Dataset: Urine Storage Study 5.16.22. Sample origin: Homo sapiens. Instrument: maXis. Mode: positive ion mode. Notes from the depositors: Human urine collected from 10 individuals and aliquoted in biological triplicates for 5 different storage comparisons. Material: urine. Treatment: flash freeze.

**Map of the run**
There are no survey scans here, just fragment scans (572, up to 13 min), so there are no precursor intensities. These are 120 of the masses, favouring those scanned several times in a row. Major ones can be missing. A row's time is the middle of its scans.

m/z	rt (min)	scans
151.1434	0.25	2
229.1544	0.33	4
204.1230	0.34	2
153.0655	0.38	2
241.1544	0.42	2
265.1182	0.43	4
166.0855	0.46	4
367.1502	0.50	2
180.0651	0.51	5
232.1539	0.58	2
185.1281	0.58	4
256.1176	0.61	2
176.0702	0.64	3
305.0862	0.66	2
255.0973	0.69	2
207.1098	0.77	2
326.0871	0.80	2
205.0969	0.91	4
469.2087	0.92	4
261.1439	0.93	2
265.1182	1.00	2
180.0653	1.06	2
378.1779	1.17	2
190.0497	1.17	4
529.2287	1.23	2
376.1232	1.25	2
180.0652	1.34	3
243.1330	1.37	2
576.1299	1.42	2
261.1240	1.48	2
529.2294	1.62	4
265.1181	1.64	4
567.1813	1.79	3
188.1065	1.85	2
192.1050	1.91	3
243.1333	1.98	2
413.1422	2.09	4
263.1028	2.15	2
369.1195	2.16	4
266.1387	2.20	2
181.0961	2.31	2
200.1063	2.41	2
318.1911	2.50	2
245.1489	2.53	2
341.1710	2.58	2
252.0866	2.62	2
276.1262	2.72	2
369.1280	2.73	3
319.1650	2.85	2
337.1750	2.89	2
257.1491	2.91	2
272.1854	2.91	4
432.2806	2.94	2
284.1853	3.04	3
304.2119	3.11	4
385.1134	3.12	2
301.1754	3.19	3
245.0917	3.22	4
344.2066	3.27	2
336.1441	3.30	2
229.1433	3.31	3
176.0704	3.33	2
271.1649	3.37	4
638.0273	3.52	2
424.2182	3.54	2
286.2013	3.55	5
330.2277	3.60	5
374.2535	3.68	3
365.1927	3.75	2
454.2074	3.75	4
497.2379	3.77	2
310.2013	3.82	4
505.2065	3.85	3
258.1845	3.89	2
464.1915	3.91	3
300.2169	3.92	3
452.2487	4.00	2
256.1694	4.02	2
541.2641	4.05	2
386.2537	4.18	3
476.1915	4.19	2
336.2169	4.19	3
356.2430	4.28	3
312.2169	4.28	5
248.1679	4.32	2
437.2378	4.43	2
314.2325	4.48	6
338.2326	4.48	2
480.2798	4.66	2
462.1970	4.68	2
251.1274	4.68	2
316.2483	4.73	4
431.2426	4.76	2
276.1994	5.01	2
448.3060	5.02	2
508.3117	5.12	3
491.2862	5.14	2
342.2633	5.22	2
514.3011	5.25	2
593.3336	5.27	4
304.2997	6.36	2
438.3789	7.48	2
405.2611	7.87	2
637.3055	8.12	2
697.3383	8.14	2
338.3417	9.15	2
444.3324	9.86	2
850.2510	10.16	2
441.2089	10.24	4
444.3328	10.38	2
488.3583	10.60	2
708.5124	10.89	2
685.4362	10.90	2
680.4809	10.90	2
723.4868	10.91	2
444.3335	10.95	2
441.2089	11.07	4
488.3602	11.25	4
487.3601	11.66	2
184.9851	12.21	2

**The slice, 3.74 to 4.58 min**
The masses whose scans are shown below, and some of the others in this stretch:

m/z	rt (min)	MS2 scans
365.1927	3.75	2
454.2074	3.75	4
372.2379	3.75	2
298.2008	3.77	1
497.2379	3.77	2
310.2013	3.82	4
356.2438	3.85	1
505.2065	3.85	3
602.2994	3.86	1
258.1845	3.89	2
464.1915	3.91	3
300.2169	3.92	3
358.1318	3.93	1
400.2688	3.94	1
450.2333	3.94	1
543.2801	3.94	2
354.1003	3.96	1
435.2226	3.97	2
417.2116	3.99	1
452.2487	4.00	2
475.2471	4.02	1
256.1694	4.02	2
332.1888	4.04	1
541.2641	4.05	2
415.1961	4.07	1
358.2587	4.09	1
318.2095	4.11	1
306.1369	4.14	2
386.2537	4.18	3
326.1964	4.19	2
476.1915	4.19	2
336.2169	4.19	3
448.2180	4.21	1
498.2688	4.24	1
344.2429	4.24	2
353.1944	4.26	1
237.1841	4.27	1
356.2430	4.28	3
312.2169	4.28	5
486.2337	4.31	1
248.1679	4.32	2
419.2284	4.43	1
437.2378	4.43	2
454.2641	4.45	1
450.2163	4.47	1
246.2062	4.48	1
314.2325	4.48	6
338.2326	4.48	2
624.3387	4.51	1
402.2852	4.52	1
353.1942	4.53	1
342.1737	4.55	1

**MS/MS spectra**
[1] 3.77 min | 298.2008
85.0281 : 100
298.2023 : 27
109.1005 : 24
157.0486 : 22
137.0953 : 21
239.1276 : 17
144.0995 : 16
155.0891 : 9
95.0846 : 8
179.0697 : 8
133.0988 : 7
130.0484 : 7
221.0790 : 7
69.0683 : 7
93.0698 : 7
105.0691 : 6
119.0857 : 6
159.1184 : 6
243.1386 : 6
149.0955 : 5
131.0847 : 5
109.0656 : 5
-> The ion is C16H28NO4+.
Annotated peaks: 85.0281 = C4H5O2+; 93.0698 = C7H9+; 95.0846 = C7H11+; 105.0691 = C8H9+; 109.1005 = C8H13+; 119.0857 = C9H11+; 131.0847 = C10H11+; 137.0953 = C9H13O+; 149.0955 = C10H13O+; 157.0486 = C7H9O4+; 239.1276 = C13H19O4+ loss of C3H9N; 298.2023 = C16H28NO4+ (precursor)

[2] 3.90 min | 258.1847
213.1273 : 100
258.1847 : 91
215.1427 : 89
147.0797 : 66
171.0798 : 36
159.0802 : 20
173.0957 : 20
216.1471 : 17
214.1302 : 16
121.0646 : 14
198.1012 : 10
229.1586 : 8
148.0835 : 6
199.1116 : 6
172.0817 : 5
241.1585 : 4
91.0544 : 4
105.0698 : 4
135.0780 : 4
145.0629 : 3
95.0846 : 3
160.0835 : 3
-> The ion is C17H24NO+. Likely class: Morphinans.
Annotated peaks: 91.0544 = C7H7+; 105.0698 = C8H9+; 121.0646 = C8H9O+; 147.0797 = C10H11O+; 159.0802 = C11H11O+ loss of C6H13N; 171.0798 = C12H11O+ loss of C5H13N; 173.0957 = C12H13O+ loss of C5H11N; 199.1116 = C14H15O+ loss of C3H9N; 213.1273 = C15H17O+ loss of C2H7N; 215.1427 = C15H19O+ loss of C2H5N; 229.1586 = C16H21O+ loss of CH3N; 241.1585 = C17H21O+ loss of NH3; 258.1847 = C17H24NO+ (precursor)

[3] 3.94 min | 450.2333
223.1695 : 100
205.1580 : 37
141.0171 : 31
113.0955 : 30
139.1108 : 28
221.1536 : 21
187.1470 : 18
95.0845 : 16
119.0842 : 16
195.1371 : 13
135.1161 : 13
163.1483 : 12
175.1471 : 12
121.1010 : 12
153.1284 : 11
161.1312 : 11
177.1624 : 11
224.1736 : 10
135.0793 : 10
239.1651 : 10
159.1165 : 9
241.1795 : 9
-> Ion formula probably C20H36NO10+.
Annotated peaks: 95.0845 = C7H11+; 113.0955 = C7H13O+; 119.0842 = C9H11+; 121.1010 = C9H13+; 135.0793 = C9H11O+; 135.1161 = C10H15+; 139.1108 = C9H15O+; 141.0171 = C6H5O4+; 159.1165 = C12H15+; 161.1312 = C12H17+; 163.1483 = C12H19+; 175.1471 = C13H19+; 177.1624 = C13H21+; 187.1470 = C14H19+; 195.1371 = C12H19O2+; 205.1580 = C14H21O+; 221.1536 = C14H21O2+; 223.1695 = C14H23O2+; 241.1795 = C14H25O3+

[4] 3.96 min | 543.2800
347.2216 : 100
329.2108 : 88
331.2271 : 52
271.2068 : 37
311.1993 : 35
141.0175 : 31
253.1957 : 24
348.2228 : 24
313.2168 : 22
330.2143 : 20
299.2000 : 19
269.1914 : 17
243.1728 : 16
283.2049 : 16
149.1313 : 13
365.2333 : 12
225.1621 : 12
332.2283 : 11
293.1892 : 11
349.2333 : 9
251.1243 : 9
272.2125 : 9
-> Likely formula C27H42O11 ([M+H]+, ion C27H43O11+).
Candidates for C27H42O11 [M+H]+, with the chance of each: Cortolone-3-glucuronide, CC12CC(OC3OC(C(=O)O)C(O)C(O)C3O)CCC1CCC1C2C(=O)CC2(C)C1CCC2(O)C(O)CO 0.27; CC12CCC(O)CC1CCC1C2C(O)CC2(C)C1CCC2(O)C(=O)COC1OC(C(=O)O)C(O)C(O)C1O 0.10; CC12CCC(OC3OC(C(=O)O)C(O)C(O)C3O)CC1CCC1C2C(=O)CC2(C)C1CCC2(O)C(O)CO 0.09; CC12CCC(O)CC1CCC1C2C(=O)CC2(C)C1CCC2(OC(=O)C(O)C(O)C(O)C(O)CO)C(=O)CO 0.05; something else 0.49
Annotated peaks: 141.0175 = C6H5O4+; 149.1313 = C11H17+; 225.1621 = C17H21+; 243.1728 = C17H23O+; 283.2049 = C20H27O+; 293.1892 = C21H25O+; 299.2000 = C20H27O2+; 329.2108 = C21H29O3+; 331.2271 = C21H31O3+; 347.2216 = C21H31O4+

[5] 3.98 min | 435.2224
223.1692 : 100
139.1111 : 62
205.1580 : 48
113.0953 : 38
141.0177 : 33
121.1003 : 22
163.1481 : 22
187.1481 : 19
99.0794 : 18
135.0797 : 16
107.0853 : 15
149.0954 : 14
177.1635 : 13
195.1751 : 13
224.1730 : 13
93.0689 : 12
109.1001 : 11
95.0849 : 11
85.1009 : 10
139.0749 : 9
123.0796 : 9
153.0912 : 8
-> Likely formula C20H34O10 ([M+H]+, ion C20H35O10+).
Annotated peaks: 85.1009 = C6H13+; 93.0689 = C7H9+; 95.0849 = C7H11+; 99.0794 = C6H11O+; 107.0853 = C8H11+; 109.1001 = C8H13+; 113.0953 = C7H13O+; 121.1003 = C9H13+; 123.0796 = C8H11O+; 135.0797 = C9H11O+; 139.0749 = C8H11O2+; 139.1111 = C9H15O+; 141.0177 = C6H5O4+; 149.0954 = C10H13O+; 153.0912 = C9H13O2+; 163.1481 = C12H19+; 177.1635 = C13H21+; 187.1481 = C14H19+; 205.1580 = C14H21O+; 223.1692 = C14H23O2+

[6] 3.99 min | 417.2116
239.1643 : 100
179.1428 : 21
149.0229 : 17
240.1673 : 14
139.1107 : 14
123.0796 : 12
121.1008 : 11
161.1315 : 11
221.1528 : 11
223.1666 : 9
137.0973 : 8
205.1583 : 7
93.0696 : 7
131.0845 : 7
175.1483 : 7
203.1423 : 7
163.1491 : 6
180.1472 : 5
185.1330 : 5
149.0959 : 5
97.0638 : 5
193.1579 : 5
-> Likely formula C20H32O9 ([M+H]+, ion C20H33O9+).
Annotated peaks: 93.0696 = C7H9+; 97.0638 = C6H9O+; 121.1008 = C9H13+; 123.0796 = C8H11O+; 131.0845 = C10H11+; 139.1107 = C9H15O+; 149.0229 = C8H5O3+; 149.0959 = C10H13O+; 161.1315 = C12H17+; 175.1483 = C13H19+; 179.1428 = C12H19O+; 193.1579 = C13H21O+; 203.1423 = C14H19O+; 205.1583 = C14H21O+; 221.1528 = C14H21O2+; 239.1643 = C14H23O3+

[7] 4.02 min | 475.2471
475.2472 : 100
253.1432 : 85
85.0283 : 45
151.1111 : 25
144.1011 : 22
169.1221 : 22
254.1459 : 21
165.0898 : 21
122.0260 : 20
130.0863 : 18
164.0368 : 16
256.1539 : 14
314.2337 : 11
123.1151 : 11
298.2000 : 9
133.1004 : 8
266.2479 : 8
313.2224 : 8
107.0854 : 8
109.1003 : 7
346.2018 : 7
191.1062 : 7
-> Likely formula C22H38N2O7S ([M+H]+, ion C22H39N2O7S+).
Candidates for C22H38N2O7S [M+H]+, with the chance of each: CCCCCC=CC(CC(=O)OC(CC(=O)[O-])C[N+](C)(C)C)SCC(NC(C)=O)C(=O)O (in silico) 0.17; something else 0.83
Annotated peaks: 85.0283 = C4H5O2+; 107.0854 = C8H11+; 109.1003 = C8H13+; 122.0260 = C3H8NO2S+; 130.0863 = C6H12NO2+; 133.1004 = C10H13+; 144.1011 = C7H14NO2+; 151.1111 = C10H15O+; 164.0368 = C5H10NO3S+; 165.0898 = C10H13O2+; 169.1221 = C10H17O2+; 191.1062 = C12H15O2+; 253.1432 = C14H21O4+; 256.1539 = C13H22NO4+; 266.2479 = C17H32NO+; 298.2000 = C16H28NO4+; 314.2337 = C20H30N2O+•; 346.2018 = C20H28NO4+; 475.2472 = C22H39N2O7S+ (precursor)

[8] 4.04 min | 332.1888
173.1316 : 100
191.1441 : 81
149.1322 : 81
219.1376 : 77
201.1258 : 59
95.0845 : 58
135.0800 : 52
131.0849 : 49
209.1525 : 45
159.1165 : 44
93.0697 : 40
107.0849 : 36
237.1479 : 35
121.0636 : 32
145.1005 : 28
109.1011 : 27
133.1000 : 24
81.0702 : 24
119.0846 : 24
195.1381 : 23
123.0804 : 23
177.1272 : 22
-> The ion is C16H30NO4S+.
Annotated peaks: 81.0702 = C6H9+; 93.0697 = C7H9+; 95.0845 = C7H11+; 107.0849 = C8H11+; 109.1011 = C8H13+; 119.0846 = C9H11+; 121.0636 = C8H9O+; 123.0804 = C8H11O+; 131.0849 = C10H11+; 133.1000 = C10H13+; 135.0800 = C9H11O+; 145.1005 = C11H13+; 149.1322 = C11H17+; 159.1165 = C12H15+; 173.1316 = C13H17+; 177.1272 = C12H17O+; 195.1381 = C12H19O2+; 201.1258 = C14H17O+; 209.1525 = C13H21O2+; 219.1376 = C14H19O2+; 237.1479 = C14H21O3+

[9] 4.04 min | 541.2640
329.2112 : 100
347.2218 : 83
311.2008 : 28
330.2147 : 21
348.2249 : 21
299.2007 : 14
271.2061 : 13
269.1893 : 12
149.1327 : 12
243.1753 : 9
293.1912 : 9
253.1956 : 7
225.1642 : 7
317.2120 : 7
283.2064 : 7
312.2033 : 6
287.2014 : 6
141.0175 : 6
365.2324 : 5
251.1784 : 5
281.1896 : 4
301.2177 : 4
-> [M+H]+ of C27H40O11; a weak lead is CC12CCC(OC3OC(C(=O)O)C(O)C(O)C3O)CC1CCC1C2C(=O)CC2(C)C1CCC2(O)C(=O)CO or something close to it.
Candidates for C27H40O11 [M+H]+, with the chance of each: CC12CCC(OC3OC(C(=O)O)C(O)C(O)C3O)CC1CCC1C2C(=O)CC2(C)C1CCC2(O)C(=O)CO 0.33; CC12CCC(O)CC1CCC1C2C(=O)CC2(C)C1CCC2(O)C(=O)COC1OC(C(=O)O)C(O)C(O)C1O 0.23; something else 0.44
Annotated peaks: 141.0175 = C6H5O4+; 149.1327 = C11H17+; 251.1784 = C19H23+; 269.1893 = C19H25O+; 271.2061 = C19H27O+; 281.1896 = C20H25O+; 299.2007 = C20H27O2+; 311.2008 = C21H27O2+; 329.2112 = C21H29O3+; 347.2218 = C21H31O4+; 365.2324 = C21H33O5+

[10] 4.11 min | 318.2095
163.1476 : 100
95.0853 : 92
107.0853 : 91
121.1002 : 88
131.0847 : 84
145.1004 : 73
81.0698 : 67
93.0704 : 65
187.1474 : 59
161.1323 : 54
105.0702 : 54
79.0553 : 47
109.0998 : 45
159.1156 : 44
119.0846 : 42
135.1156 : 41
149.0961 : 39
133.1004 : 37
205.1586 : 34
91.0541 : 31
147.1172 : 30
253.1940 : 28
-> Ion formula probably C16H32NO3S+.
Annotated peaks: 81.0698 = C6H9+; 91.0541 = C7H7+; 93.0704 = C7H9+; 95.0853 = C7H11+; 105.0702 = C8H9+; 107.0853 = C8H11+; 119.0846 = C9H11+; 121.1002 = C9H13+; 131.0847 = C10H11+; 133.1004 = C10H13+; 135.1156 = C10H15+; 145.1004 = C11H13+; 147.1172 = C11H15+; 149.0961 = C10H13O+; 159.1156 = C12H15+; 161.1323 = C12H17+; 163.1476 = C12H19+; 187.1474 = C14H19+; 205.1586 = C14H21O+

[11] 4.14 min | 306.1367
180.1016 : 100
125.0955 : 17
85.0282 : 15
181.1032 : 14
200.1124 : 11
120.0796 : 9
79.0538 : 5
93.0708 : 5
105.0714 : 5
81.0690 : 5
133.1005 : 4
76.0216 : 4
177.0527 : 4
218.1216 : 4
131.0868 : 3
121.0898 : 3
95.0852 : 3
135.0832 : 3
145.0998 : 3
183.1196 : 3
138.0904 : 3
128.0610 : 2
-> Ion formula probably C16H21ClN3O+. The call may need more than this one scan.

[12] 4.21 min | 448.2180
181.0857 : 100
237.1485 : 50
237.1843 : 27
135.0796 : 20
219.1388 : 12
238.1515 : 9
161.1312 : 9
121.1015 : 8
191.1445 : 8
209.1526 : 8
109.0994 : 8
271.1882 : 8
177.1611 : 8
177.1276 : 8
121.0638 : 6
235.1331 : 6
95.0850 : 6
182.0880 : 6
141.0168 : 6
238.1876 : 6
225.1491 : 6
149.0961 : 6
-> Ion formula probably C20H34NO10+.
Annotated peaks: 95.0850 = C7H11+; 121.0638 = C8H9O+; 121.1015 = C9H13+; 135.0796 = C9H11O+; 149.0961 = C10H13O+; 161.1312 = C12H17+; 177.1276 = C12H17O+; 181.0857 = C10H13O3+; 209.1526 = C13H21O2+; 235.1331 = C14H19O3+; 237.1485 = C14H21O3+; 237.1843 = C15H25O2+

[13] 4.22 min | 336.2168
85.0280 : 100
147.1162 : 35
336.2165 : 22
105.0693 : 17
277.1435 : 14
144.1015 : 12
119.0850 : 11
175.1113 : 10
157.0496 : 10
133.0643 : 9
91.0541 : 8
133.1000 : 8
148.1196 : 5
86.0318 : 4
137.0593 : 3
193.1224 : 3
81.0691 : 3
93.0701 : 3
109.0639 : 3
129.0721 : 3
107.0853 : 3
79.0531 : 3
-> Tentatively the lipid CAR 12:4 (C19H29NO4, [M+H]+).
Annotated peaks: 85.0280 = C4H5O2+; 91.0541 = C7H7+; 105.0693 = C8H9+; 119.0850 = C9H11+; 133.0643 = C9H9O+; 133.1000 = C10H13+; 144.1015 = C7H14NO2+; 147.1162 = C11H15+; 157.0496 = C7H9O4+; 175.1113 = C12H15O+; 277.1435 = C16H21O4+ loss of C3H9N; 336.2165 = C19H30NO4+ (precursor)

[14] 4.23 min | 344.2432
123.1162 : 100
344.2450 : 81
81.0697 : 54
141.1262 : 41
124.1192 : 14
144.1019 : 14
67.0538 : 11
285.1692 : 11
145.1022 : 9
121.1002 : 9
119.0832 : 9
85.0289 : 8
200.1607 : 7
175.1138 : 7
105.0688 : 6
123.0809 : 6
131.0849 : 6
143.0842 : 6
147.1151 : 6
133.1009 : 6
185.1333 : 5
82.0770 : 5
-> Losses from the precursor: C3H9N to 285.1692. Candidate ion formulas, none certain: C18H34NO5+, score 0.68. Assuming C18H34NO5+: fragments: 285.1692 C15H25O5+, 144.1019 C7H14NO2+, 143.0842 C11H11+, 141.1262 C9H17O+, 133.1009 C10H13+, 131.0849 C10H11+, 123.1162 C9H15+, 123.0809 C8H11O+, 121.1002 C9H13+, 105.0688 C8H9+, 85.0289 C4H5O2+, 81.0697 C6H9+, 67.0538 C5H7+. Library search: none.

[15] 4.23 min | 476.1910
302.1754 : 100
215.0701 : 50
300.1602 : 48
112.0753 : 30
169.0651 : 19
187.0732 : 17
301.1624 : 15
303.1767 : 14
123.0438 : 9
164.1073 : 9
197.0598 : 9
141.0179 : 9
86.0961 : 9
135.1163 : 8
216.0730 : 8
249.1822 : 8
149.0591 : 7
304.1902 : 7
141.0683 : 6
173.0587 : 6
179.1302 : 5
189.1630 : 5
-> Ion formula probably C24H30NO9+.
Annotated peaks: 86.0961 = C5H12N+; 112.0753 = C6H10NO+; 123.0438 = C7H7O2+; 135.1163 = C10H15+; 141.0179 = C6H5O4+; 149.0591 = C9H9O2+; 164.1073 = C10H14NO+; 169.0651 = C12H9O+; 173.0587 = C11H9O2+; 189.1630 = C14H21+; 197.0598 = C13H9O2+; 215.0701 = C13H11O3+; 302.1754 = C18H24NO3+; 304.1902 = C18H26NO3+

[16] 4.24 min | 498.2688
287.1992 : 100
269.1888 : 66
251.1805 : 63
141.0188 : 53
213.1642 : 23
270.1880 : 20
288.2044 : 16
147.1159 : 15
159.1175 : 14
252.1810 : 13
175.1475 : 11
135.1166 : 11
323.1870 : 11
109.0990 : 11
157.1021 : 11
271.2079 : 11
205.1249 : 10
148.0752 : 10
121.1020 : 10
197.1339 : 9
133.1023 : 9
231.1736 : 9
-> The ion is C25H40NO9+. This scan alone may not settle the call.

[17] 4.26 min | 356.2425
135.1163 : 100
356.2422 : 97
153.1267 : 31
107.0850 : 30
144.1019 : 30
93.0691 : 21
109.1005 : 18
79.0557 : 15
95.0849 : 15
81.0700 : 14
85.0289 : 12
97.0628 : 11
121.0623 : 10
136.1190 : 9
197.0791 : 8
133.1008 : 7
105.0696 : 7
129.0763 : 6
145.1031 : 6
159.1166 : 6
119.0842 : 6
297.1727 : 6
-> The ion is C19H34NO5+.
Annotated peaks: 81.0700 = C6H9+; 85.0289 = C4H5O2+; 93.0691 = C7H9+; 95.0849 = C7H11+; 105.0696 = C8H9+; 107.0850 = C8H11+; 109.1005 = C8H13+; 119.0842 = C9H11+; 133.1008 = C10H13+; 135.1163 = C10H15+; 144.1019 = C7H14NO2+; 153.1267 = C10H17O+; 159.1166 = C12H15+; 356.2422 = C19H34NO5+ (precursor)

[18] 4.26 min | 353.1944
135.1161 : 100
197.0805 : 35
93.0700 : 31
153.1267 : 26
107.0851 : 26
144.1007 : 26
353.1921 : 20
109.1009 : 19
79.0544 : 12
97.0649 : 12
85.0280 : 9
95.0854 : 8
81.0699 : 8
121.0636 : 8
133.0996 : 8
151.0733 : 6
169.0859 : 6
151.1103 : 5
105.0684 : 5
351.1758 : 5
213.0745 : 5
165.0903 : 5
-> Ion formula probably C17H30NaO6+. The call may need more than this one scan.
Annotated peaks: 79.0544 = C6H7+; 81.0699 = C6H9+; 85.0280 = C4H5O2+; 93.0700 = C7H9+; 95.0854 = C7H11+; 97.0649 = C6H9O+; 107.0851 = C8H11+; 109.1009 = C8H13+; 121.0636 = C8H9O+; 135.1161 = C10H15+; 151.0733 = C7H12NaO2+; 151.1103 = C10H15O+; 153.1267 = C10H17O+; 165.0903 = C10H13O2+; 169.0859 = C9H13O3+; 197.0805 = C10H13O4+; 213.0745 = C10H13O5+; 353.1921 = C17H30NaO6+ (precursor)

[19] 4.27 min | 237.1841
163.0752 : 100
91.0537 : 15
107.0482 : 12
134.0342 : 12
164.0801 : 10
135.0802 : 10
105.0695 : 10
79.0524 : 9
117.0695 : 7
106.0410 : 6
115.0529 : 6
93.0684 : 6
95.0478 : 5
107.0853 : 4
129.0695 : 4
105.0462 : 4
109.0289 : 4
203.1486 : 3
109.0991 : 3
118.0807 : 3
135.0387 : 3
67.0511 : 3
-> Likely formula C15H24O2 ([M+H]+, ion C15H25O2+). Much of the strong signal is not assigned to this ion.

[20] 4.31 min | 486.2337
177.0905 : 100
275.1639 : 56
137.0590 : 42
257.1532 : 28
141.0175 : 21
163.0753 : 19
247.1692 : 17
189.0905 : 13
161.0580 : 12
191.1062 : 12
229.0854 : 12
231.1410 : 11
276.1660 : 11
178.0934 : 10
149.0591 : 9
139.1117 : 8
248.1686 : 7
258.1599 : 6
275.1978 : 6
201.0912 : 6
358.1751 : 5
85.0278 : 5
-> Likely formula C23H32O10 ([M+NH4]+, ion C23H36NO10+).
Annotated peaks: 85.0278 = C4H5O2+; 137.0590 = C8H9O2+; 139.1117 = C9H15O+; 141.0175 = C6H5O4+; 149.0591 = C9H9O2+; 163.0753 = C10H11O2+; 177.0905 = C11H13O2+; 189.0905 = C12H13O2+; 191.1062 = C12H15O2+; 201.0912 = C13H13O2+; 229.0854 = C14H13O3+; 247.1692 = C16H23O2+; 257.1532 = C17H21O2+; 275.1639 = C17H23O3+

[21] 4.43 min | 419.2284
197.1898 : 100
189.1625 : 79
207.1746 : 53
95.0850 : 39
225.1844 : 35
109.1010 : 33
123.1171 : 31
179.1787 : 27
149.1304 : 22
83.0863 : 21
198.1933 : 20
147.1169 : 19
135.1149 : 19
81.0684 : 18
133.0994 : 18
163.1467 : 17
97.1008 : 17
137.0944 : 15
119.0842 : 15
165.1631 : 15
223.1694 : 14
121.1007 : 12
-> Likely formula C20H34O9 ([M+H]+, ion C20H35O9+).
Annotated peaks: 83.0863 = C6H11+; 95.0850 = C7H11+; 97.1008 = C7H13+; 109.1010 = C8H13+; 119.0842 = C9H11+; 121.1007 = C9H13+; 123.1171 = C9H15+; 147.1169 = C11H15+; 163.1467 = C12H19+; 165.1631 = C12H21+; 179.1787 = C13H23+; 189.1625 = C14H21+; 197.1898 = C13H25O+; 207.1746 = C14H23O+; 223.1694 = C14H23O2+; 225.1844 = C14H25O2+

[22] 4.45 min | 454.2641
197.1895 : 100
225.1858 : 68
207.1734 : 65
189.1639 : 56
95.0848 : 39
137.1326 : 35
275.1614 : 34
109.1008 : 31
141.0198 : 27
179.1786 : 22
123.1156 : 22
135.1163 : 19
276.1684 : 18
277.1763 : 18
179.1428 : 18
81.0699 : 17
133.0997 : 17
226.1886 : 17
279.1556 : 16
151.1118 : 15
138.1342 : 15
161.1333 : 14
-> The ion is C20H40NO10+.
Annotated peaks: 81.0699 = C6H9+; 95.0848 = C7H11+; 109.1008 = C8H13+; 123.1156 = C9H15+; 135.1163 = C10H15+; 137.1326 = C10H17+; 151.1118 = C10H15O+; 179.1428 = C12H19O+; 179.1786 = C13H23+; 189.1639 = C14H21+; 197.1895 = C13H25O+; 207.1734 = C14H23O+

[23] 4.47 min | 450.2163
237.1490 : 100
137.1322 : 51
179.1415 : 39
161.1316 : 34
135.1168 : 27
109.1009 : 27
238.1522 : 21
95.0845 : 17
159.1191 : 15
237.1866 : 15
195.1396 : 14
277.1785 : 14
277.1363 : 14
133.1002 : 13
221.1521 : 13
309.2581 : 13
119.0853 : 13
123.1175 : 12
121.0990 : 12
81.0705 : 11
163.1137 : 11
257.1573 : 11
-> Low-mass fragments fit 161.1316 C12H17+, 137.1322 C10H17+, 135.1168 C10H15+, 133.1002 C10H13+, 119.0853 C9H11+, 109.1009 C8H13+, 95.0845 C7H11+. Formula: undetermined. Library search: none.

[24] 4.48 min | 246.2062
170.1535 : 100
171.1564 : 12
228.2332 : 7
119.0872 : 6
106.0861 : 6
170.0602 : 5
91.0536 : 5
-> Likely formula C13H27NO3 ([M+H]+, ion C13H28NO3+).
Annotated peaks: 91.0536 = C7H7+; 106.0861 = C4H12NO2+; 170.1535 = C10H20NO+ loss of C3H8O2

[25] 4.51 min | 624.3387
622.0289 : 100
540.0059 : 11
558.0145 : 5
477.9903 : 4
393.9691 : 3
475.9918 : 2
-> Ion formula probably C32H50NO11+. This scan alone may not settle the call. Much of the strong signal is not assigned to this ion.

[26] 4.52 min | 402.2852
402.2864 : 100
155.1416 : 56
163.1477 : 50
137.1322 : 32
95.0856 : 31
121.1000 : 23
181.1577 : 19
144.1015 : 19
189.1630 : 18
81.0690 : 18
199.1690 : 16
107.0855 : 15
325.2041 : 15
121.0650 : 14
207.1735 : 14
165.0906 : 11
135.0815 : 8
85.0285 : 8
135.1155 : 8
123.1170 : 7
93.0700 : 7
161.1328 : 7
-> Low-mass fragments fit 163.1477 C12H19+, 144.1015 C7H14NO2+, 137.1322 C10H17+, 123.1170 C9H15+, 121.1000 C9H13+, 121.0650 C8H9O+, 107.0855 C8H11+, 95.0856 C7H11+, 93.0700 C7H9+, 85.0285 C4H5O2+, 81.0690 C6H9+. Formula: undetermined. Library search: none.

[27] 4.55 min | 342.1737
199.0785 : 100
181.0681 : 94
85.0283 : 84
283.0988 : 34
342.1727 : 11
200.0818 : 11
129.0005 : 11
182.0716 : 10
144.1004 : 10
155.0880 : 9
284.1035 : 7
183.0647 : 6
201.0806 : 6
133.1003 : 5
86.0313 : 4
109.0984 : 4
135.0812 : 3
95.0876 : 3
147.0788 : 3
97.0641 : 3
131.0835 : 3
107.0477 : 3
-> Losses from the precursor: C3H9N to 283.0988. Candidate ion formulas, none certain: C17H28NO4S+, score 0.79. Top candidate: [M+H]+ of C17H27NO4S. Assuming C17H28NO4S+: fragment formulas: 283.0988 C14H19O4S+, 199.0785 C10H15O2S+, 183.0647 C9H11O4+, 181.0681 C10H13OS+, 155.0880 C9H15S+, 133.1003 C10H13+, 129.0005 C5H5O2S+, 85.0283 C4H5O2+. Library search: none.

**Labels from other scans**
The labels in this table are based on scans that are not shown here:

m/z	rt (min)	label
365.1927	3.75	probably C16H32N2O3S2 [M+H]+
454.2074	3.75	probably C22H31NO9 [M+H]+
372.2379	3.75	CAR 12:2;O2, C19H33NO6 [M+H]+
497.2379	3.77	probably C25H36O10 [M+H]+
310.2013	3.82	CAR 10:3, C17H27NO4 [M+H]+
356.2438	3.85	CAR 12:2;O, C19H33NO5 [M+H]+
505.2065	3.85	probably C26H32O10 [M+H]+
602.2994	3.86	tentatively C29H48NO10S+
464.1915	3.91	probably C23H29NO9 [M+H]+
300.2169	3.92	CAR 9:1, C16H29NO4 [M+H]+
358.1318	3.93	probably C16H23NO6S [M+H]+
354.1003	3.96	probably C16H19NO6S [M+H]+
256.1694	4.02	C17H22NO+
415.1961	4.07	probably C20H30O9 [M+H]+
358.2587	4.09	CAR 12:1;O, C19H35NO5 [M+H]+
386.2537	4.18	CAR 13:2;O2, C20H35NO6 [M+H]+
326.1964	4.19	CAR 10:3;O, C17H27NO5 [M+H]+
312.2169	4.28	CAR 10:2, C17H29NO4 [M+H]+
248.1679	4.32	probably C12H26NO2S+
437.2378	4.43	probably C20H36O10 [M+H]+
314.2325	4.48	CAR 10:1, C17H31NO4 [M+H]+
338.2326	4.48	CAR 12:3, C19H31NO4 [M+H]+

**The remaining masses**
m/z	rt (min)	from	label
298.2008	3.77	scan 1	C16H28NO4+
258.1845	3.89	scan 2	C17H24NO+
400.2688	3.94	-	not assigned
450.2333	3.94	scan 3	tentatively C20H36NO10+
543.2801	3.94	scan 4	probably C27H42O11 [M+H]+
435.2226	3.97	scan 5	probably C20H34O10 [M+H]+
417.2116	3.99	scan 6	probably C20H32O9 [M+H]+
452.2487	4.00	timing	probably [M+NH4]+ of the molecule that gives 435.2226 (C20H34O10)
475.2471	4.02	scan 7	probably C22H38N2O7S [M+H]+
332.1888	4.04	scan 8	C16H30NO4S+
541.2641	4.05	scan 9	tentatively CC12CCC(OC3OC(C(=O)O)C(O)C(O)C3O)CC1CCC1C2C(=O)CC2(C)C1CCC2(O)C(=O)CO or an isomer, C27H40O11 [M+H]+
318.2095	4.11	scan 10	tentatively C16H32NO3S+
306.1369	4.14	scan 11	tentatively C16H21ClN3O+
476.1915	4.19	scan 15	tentatively C24H30NO9+
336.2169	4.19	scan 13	tentatively CAR 12:4, C19H29NO4 [M+H]+
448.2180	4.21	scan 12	tentatively C20H34NO10+
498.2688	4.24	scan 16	probably C25H40NO9+
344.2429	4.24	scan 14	not assigned
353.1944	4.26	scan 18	tentatively C17H30NaO6+
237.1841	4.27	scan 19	probably C15H24O2 [M+H]+ (the spectrum may be mixed)
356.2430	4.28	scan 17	C19H34NO5+
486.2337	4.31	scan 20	probably C23H32O10 [M+NH4]+
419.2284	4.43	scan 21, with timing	probably [M+H-H2O]+ of the molecule that gives 437.2378 (C20H36O10)
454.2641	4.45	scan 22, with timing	probably [M+NH4]+ of the molecule that gives 437.2378 (C20H36O10)
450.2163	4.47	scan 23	not assigned
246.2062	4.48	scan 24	probably C13H27NO3 [M+H]+
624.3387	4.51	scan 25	tentatively C32H50NO11+ (the spectrum may be mixed)
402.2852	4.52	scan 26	not assigned
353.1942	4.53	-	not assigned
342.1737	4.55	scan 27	not assigned

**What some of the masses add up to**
- At 3.97 min, 2 masses probably come from one molecule, C20H34O10: 435.2226 [M+H]+ and 452.2487 [M+NH4]+.
- At 4.43 min, 3 masses probably come from one molecule, C20H36O10: 437.2378 [M+H]+, 454.2641 [M+NH4]+ and 419.2284 [M+H-H2O]+.